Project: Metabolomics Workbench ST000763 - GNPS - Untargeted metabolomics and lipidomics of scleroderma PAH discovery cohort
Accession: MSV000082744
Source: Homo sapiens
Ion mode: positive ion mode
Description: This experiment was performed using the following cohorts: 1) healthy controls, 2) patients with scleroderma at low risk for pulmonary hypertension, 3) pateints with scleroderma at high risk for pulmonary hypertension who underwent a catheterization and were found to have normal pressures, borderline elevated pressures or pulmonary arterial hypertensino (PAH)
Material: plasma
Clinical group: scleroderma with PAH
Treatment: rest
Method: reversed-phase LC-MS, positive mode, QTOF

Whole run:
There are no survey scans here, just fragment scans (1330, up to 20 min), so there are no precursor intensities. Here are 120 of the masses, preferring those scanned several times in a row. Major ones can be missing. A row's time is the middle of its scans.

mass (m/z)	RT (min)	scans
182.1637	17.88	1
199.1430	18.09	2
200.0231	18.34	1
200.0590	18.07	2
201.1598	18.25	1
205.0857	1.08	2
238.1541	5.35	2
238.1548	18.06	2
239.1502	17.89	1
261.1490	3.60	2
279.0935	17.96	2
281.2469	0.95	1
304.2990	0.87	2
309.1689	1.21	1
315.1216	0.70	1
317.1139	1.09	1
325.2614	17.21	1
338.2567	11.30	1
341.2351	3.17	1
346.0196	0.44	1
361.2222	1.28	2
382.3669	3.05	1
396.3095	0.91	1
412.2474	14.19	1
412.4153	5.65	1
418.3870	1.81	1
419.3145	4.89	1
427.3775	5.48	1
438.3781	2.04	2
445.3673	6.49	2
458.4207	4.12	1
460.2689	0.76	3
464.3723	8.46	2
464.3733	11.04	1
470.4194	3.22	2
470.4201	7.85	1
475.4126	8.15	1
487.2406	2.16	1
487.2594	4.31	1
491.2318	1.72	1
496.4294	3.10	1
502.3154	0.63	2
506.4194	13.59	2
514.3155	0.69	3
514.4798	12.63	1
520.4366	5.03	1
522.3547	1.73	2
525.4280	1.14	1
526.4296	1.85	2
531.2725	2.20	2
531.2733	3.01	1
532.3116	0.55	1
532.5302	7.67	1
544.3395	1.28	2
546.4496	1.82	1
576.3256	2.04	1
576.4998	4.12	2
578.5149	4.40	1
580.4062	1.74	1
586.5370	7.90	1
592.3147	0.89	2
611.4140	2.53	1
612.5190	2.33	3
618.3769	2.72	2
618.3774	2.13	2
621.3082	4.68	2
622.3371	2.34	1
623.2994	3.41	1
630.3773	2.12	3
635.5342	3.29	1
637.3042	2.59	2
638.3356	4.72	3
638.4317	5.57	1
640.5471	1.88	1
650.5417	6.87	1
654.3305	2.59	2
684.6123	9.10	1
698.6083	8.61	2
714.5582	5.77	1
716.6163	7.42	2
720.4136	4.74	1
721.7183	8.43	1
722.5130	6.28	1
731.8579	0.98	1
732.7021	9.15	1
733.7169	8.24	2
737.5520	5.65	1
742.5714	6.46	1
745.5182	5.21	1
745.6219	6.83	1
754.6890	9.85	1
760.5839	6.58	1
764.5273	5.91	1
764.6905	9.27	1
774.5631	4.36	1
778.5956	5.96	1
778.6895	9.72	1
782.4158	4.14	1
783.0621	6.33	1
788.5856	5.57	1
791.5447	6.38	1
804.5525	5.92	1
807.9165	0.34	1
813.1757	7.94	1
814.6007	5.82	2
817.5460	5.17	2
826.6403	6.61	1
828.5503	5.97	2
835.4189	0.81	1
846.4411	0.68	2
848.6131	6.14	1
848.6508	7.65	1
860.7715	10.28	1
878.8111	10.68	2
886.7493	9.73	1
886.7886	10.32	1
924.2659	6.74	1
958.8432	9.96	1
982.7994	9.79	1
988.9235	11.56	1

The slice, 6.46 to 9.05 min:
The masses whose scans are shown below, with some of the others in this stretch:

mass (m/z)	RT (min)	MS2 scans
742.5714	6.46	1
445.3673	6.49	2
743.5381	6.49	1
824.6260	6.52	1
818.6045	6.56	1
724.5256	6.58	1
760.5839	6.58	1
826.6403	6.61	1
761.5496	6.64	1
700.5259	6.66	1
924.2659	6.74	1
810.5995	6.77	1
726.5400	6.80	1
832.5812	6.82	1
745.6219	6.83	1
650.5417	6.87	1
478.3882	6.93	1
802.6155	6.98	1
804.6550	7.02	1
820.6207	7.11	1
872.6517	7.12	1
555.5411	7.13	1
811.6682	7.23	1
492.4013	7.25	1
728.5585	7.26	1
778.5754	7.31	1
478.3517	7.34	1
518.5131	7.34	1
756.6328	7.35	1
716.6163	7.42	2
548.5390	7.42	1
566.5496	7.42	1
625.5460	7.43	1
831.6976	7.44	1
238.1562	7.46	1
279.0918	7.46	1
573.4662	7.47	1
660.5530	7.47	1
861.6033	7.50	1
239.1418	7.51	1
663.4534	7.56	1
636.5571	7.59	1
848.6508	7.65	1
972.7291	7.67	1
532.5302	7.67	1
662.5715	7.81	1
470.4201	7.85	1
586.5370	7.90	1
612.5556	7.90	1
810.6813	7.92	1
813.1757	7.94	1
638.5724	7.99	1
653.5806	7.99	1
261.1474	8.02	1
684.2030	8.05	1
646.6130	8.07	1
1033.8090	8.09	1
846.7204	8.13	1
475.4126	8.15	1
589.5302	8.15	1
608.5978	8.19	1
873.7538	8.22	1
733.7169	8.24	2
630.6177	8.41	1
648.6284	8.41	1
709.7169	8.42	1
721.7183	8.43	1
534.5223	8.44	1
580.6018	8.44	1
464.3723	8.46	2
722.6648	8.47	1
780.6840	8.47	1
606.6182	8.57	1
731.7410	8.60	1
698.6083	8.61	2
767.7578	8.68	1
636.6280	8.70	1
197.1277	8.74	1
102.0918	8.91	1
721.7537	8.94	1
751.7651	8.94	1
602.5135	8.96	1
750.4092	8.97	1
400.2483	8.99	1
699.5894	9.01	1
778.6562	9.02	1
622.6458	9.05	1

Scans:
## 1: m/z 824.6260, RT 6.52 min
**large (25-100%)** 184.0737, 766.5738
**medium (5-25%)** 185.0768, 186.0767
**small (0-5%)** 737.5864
Ion formula probably C47H87NO8P+.
Fragment ions: 184.0737 C5H15NO4P+; 766.5738 C44H81NO7P+

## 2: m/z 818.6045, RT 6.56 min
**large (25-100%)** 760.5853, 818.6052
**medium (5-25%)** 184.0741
Ion formula probably C48H85NO7P+. This scan alone may not settle the call.

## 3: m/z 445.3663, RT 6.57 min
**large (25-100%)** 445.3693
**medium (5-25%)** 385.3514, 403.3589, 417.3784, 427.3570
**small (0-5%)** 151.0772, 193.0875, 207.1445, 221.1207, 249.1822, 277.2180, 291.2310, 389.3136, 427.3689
The ion is C29H49O3+. This scan alone may not settle the call.

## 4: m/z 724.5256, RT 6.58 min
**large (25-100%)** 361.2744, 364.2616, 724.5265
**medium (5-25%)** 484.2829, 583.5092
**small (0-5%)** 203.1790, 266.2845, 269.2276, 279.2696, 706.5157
A weak lead: PE O-36:5, C41H74NO7P, [M+H]+.
Fragment ions: 203.1790 C15H23+; 266.2845 C18H36N+; 279.2696 C19H35O+; 361.2744 C23H37O3+; 484.2829 C25H43NO6P+; 583.5092 C39H67O3+; 706.5157 C41H73NO6P+; 724.5265 C41H75NO7P+ precursor

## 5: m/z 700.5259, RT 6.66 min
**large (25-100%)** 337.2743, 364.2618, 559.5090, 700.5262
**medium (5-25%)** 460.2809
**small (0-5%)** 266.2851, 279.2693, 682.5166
A weak lead: PE O-34:3, C39H74NO7P, [M+H]+.
Fragment ions: 279.2693 C19H35O+; 337.2743 C21H37O3+; 460.2809 C23H43NO6P+; 559.5090 C37H67O3+; 700.5262 C39H75NO7P+ precursor

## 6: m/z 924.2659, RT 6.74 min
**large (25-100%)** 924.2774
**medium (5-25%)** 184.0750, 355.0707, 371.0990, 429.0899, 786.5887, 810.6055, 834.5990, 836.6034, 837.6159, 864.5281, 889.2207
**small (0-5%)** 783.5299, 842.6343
Likely siloxane background ion. This scan alone may not settle the call.

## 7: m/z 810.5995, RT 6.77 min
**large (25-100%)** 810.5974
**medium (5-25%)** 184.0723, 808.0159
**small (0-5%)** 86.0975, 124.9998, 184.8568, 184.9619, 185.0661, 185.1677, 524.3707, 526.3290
phosphatidylcholine; PC 38:4; C46H84NO8P; [M+H]+. Sum composition; the individual chains are not resolved.
Fragment ions: 86.0975 C5H12N+; 124.9998 C2H6O4P+; 184.0723 C5H15NO4P+; 524.3707 C26H55NO7P+; 810.5974 C46H85NO8P+ precursor

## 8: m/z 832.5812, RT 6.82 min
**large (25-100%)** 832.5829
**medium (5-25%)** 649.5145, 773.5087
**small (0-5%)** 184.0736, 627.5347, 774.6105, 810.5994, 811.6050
Elutes with scan 7, and the two masses fit one molecule, C46H84NO8P, as [M+H]+ there and [M+Na]+ here. So this ion is probably C46H84NNaO8P+.
Fragment ions: 773.5087 C43H75NaO8P+; 832.5829 C46H84NNaO8P+ precursor

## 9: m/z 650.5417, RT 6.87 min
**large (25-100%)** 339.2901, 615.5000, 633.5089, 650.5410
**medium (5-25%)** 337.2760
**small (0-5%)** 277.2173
C39H72NO6+; most likely C39H68O6 as [M+NH4]+. No structure assigned.
Fragment ions: 337.2760 C21H37O3+; 339.2901 C21H39O3+; 615.5000 C39H67O5+; 633.5089 C39H69O6+; 650.5410 C39H72NO6+ precursor

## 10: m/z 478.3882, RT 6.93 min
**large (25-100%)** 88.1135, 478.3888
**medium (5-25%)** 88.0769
Ion formula probably C29H52NO4+. Likely class: Steroids and steroid derivatives.
Fragment ions: 88.0769 C4H10NO+; 88.1135 C5H14N+; 478.3888 C29H52NO4+ precursor

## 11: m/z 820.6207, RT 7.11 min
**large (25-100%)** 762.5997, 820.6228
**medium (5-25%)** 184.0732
C48H87NO7P+; most likely C48H86NO7P as [M+H]+. No structure assigned. Likely class: Glycerophospholipids.
Fragment ions: 184.0732 C5H15NO4P+; 820.6228 C48H87NO7P+ precursor

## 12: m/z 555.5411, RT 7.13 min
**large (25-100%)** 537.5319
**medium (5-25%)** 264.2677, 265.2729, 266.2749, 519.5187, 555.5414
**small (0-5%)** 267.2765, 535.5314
Precursor loses H2O to 537.5319. Tentative formulas, best first: C34H71N2O3+ 0.50.

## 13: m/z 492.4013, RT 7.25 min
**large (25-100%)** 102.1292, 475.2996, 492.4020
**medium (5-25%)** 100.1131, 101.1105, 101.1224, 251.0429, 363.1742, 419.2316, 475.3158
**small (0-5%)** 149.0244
Low-mass fragments fit 102.1292 C6H16N+, 100.1131 C6H14N+.

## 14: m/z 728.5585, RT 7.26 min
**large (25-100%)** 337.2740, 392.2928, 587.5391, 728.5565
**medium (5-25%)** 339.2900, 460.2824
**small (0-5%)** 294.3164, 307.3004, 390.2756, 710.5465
A weak lead: PE O-36:3, C41H78NO7P, [M+H]+.
Fragment ions: 307.3004 C21H39O+; 337.2740 C21H37O3+; 339.2900 C21H39O3+; 460.2824 C23H43NO6P+; 587.5391 C39H71O3+; 710.5465 C41H77NO6P+; 728.5565 C41H79NO7P+ precursor

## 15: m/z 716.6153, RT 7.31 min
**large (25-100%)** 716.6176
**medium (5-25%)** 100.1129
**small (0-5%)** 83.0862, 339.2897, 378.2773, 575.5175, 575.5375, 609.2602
Low-mass fragments fit 100.1129 C6H14N+, 83.0862 C6H11+.

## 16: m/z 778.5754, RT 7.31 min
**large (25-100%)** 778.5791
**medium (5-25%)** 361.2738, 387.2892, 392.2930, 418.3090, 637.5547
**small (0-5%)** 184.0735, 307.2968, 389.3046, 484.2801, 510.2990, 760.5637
A weak lead: PE O-40:6, C45H80NO7P, [M+H]+.
Fragment ions: 361.2738 C23H37O3+; 387.2892 C25H39O3+; 389.3046 C25H41O3+; 510.2990 C27H45NO6P+; 760.5637 C45H79NO6P+; 778.5791 C45H81NO7P+ precursor

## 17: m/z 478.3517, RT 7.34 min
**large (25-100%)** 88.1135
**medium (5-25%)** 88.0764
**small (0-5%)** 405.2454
Low-mass fragments fit 88.1135 C5H14N+, 88.0764 C4H10NO+.

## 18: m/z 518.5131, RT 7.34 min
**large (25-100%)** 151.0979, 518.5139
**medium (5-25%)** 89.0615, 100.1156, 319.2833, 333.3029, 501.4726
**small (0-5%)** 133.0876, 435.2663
Ion formula probably C31H68NO4+.
Ranked candidates for C31H64O4 [M+NH4]+: 2-[2-(2-pentacosoxyethoxy)ethoxy]ethanol, CCCCCCCCCCCCCCCCCCCCCCCCCOCCOCCOCCO: 0.39; 1-[2-[2-(2-dodecoxyethoxy)ethoxy]ethoxy]tridecane, CCCCCCCCCCCCCOCCOCCOCCOCCCCCCCCCCCC: 0.19; none of these: 0.42
Fragment ions: 151.0979 C6H15O4+; 319.2833 C18H39O4+; 333.3029 C19H41O4+; 518.5139 C31H68NO4+ precursor

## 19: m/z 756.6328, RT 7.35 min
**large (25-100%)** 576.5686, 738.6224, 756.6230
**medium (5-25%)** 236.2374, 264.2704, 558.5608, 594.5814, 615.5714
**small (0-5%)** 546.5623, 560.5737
Precursor loses H2O to 738.6224, C6H12O6 to 576.5686. Tentative formulas, best first: C44H86NO8+ 0.57; C51H82NO3+ 0.20; C44H87NO6P+ 0.15. Top candidate: [M+H]+ of C44H85NO8. Under C44H86NO8+: peaks explained: 738.6224 C44H84NO7+, 615.5714 C41H75O3+, 594.5814 C38H76NO3+, 576.5686 C38H74NO2+, 558.5608 C38H72NO+, 264.2704 C18H34N+, 236.2374 C16H30N+.

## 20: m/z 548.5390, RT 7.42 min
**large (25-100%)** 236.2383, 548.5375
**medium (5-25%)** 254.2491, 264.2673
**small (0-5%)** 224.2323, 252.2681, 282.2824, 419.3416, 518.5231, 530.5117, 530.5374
The ion is C36H70NO2+.
Fragment ions: 236.2383 C16H30N+; 252.2681 C17H34N+; 254.2491 C16H32NO+; 264.2673 C18H34N+; 548.5375 C36H70NO2+ precursor

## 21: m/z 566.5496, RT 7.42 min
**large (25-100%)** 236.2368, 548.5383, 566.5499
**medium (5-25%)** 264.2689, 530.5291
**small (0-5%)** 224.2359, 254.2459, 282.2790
A weak lead: Cer 36:1;O2, C36H71NO3, [M+H]+.
Fragment ions: 236.2368 C16H30N+; 264.2689 C18H34N+; 530.5291 C36H68NO+; 548.5383 C36H70NO2+; 566.5499 C36H72NO3+ precursor

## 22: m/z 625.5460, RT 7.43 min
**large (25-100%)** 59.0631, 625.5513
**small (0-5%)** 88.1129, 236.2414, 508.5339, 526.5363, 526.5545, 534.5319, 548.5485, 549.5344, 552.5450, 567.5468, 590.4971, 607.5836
Ion formula probably C37H73N2O5+. Another ion of the same compound would help confirm this.

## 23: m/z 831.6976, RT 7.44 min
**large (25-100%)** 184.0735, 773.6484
Probably SM 42:1;O3, C47H95N2O7P, as [M+H]+. This scan alone may not settle the call.
Fragment ions: 184.0735 C5H15NO4P+

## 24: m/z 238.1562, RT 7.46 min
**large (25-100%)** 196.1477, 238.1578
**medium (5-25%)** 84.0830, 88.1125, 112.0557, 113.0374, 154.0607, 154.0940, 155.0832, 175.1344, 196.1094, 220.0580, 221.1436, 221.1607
Ion formula probably C12H20N3O2+. This scan alone may not settle the call.

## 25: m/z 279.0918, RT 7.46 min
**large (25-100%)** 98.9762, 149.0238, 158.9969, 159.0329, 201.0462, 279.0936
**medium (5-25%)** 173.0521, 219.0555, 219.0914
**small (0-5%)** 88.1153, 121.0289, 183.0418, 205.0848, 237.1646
Likely metal adduct ion.

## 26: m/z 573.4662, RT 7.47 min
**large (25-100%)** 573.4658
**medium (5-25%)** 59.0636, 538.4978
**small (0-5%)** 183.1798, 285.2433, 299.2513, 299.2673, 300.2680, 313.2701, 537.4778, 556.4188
Ion formula probably C35H66KO3+. Another ion of the same compound would help confirm this.

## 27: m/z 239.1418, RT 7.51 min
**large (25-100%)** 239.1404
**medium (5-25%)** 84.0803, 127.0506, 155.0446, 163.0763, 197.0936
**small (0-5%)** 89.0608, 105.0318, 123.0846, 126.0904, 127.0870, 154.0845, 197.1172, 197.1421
Low-mass fragments fit 89.0608 C4H9O2+. Often a marker: 89.0608 (polyethylene glycol unit); isomers are possible.

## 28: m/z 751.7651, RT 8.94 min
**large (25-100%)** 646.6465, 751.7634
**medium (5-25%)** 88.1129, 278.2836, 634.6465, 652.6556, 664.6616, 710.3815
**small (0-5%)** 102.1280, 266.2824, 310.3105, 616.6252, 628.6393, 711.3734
Low-mass fragments fit 102.1280 C6H16N+, 88.1129 C5H14N+. Tentative formulas, best first: C48H99N2O3+ 0.21.

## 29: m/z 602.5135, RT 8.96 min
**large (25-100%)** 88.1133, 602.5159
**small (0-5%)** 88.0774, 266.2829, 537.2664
Low-mass fragments fit 88.1133 C5H14N+. Tentative formulas, best first: C38H68NO4+ 0.40.

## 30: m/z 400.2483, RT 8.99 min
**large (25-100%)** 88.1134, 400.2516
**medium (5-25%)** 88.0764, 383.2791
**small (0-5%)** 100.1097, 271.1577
Low-mass fragments fit 88.1134 C5H14N+, 88.0764 C4H10NO+.

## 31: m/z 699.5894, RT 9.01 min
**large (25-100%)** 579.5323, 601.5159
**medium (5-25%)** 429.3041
Ion formula probably C43H80NaO5+.

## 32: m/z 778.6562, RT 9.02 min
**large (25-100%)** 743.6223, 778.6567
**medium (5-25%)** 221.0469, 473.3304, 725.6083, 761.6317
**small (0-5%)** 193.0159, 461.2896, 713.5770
Precursor loses NH3 to 761.6317, H2O + NH3 to 743.6223.

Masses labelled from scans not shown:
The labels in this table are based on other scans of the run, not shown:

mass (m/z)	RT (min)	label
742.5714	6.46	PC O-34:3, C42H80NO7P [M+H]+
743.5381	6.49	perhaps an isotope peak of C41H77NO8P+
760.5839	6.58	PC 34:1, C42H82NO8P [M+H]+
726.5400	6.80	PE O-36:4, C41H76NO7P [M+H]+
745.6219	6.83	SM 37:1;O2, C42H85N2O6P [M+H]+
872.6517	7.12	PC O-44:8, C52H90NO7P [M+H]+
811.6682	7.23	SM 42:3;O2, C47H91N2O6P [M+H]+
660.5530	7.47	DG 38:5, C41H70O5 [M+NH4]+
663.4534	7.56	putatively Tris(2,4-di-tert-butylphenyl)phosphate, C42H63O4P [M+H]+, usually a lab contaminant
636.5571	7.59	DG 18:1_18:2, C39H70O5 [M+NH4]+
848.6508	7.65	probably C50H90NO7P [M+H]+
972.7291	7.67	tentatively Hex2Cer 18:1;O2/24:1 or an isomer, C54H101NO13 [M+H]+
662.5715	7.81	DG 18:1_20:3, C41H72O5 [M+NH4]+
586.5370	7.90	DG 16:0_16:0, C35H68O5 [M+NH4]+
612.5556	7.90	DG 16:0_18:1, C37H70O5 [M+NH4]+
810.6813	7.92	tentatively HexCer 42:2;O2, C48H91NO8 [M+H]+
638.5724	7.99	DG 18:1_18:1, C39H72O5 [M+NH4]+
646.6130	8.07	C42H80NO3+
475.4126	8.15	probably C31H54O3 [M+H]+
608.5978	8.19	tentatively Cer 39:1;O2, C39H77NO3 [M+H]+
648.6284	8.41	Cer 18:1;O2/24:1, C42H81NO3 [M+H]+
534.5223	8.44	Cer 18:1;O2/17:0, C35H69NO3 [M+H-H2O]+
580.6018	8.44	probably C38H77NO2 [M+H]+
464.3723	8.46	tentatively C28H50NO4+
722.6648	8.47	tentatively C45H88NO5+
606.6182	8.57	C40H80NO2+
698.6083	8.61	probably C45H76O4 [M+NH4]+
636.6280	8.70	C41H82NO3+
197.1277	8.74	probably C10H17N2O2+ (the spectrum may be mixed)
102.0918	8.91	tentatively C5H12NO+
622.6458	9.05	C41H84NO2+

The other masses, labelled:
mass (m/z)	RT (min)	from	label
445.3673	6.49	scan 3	probably C29H49O3+
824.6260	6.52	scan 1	tentatively C47H87NO8P+
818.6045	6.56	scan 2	tentatively C48H85NO7P+
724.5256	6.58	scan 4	tentatively PE O-36:5, C41H74NO7P [M+H]+
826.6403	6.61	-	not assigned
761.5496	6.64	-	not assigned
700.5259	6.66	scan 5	tentatively PE O-34:3, C39H74NO7P [M+H]+
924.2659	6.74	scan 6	probably a siloxane background ion
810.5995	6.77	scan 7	PC 38:4, C46H84NO8P [M+H]+
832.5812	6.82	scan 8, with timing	probably [M+Na]+ of the molecule that gives 810.5995 (PC 38:4)
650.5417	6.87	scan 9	probably C39H68O6 [M+NH4]+
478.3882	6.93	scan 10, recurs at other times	tentatively C29H52NO4+ (perhaps background, or a peak's tail)
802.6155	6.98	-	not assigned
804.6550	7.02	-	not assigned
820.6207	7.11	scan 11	probably C48H86NO7P [M+H]+
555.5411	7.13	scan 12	not assigned
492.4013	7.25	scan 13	not assigned
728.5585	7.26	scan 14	tentatively PE O-36:3, C41H78NO7P [M+H]+
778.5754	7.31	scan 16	tentatively PE O-40:6, C45H80NO7P [M+H]+
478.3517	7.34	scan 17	not assigned
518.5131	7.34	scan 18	tentatively C31H68NO4+
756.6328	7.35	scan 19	not assigned
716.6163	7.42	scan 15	not assigned
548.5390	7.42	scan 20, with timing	probably [M+H-H2O]+ of the molecule that gives 566.5496 (tentatively Cer 36:1;O2)
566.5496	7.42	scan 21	tentatively Cer 36:1;O2, C36H71NO3 [M+H]+
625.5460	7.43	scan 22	tentatively C37H73N2O5+
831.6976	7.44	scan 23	likely SM 42:1;O3, C47H95N2O7P [M+H]+
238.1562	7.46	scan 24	tentatively C12H20N3O2+
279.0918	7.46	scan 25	probably a metal adduct ion
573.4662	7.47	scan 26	tentatively C35H66KO3+
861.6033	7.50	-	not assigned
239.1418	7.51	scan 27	not assigned
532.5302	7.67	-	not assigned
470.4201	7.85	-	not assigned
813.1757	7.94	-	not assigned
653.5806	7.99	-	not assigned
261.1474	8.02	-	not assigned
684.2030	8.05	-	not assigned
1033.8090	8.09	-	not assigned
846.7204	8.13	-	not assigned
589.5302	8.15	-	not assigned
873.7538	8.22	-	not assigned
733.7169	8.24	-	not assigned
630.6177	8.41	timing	probably [M+H-H2O]+ of the molecule that gives 648.6284 (Cer 18:1;O2/24:1)
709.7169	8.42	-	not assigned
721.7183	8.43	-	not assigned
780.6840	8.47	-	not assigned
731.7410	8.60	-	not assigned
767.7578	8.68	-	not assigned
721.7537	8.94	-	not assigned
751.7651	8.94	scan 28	not assigned
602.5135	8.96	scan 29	not assigned
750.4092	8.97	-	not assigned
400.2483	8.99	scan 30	not assigned
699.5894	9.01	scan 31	tentatively C43H80NaO5+
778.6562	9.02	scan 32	not assigned

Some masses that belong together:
- At 6.77 min, 2 masses probably come from one molecule, PC 38:4 (C46H84NO8P): 810.5995 [M+H]+ and 832.5812 [M+Na]+.
- At 7.42 min, 2 masses probably come from one molecule, tentatively Cer 36:1;O2 (C36H71NO3): 566.5496 [M+H]+ and 548.5390 [M+H-H2O]+.
- At 8.41 min, 2 masses probably come from one molecule, Cer 18:1;O2/24:1 (C42H81NO3): 648.6284 [M+H]+ and 630.6177 [M+H-H2O]+.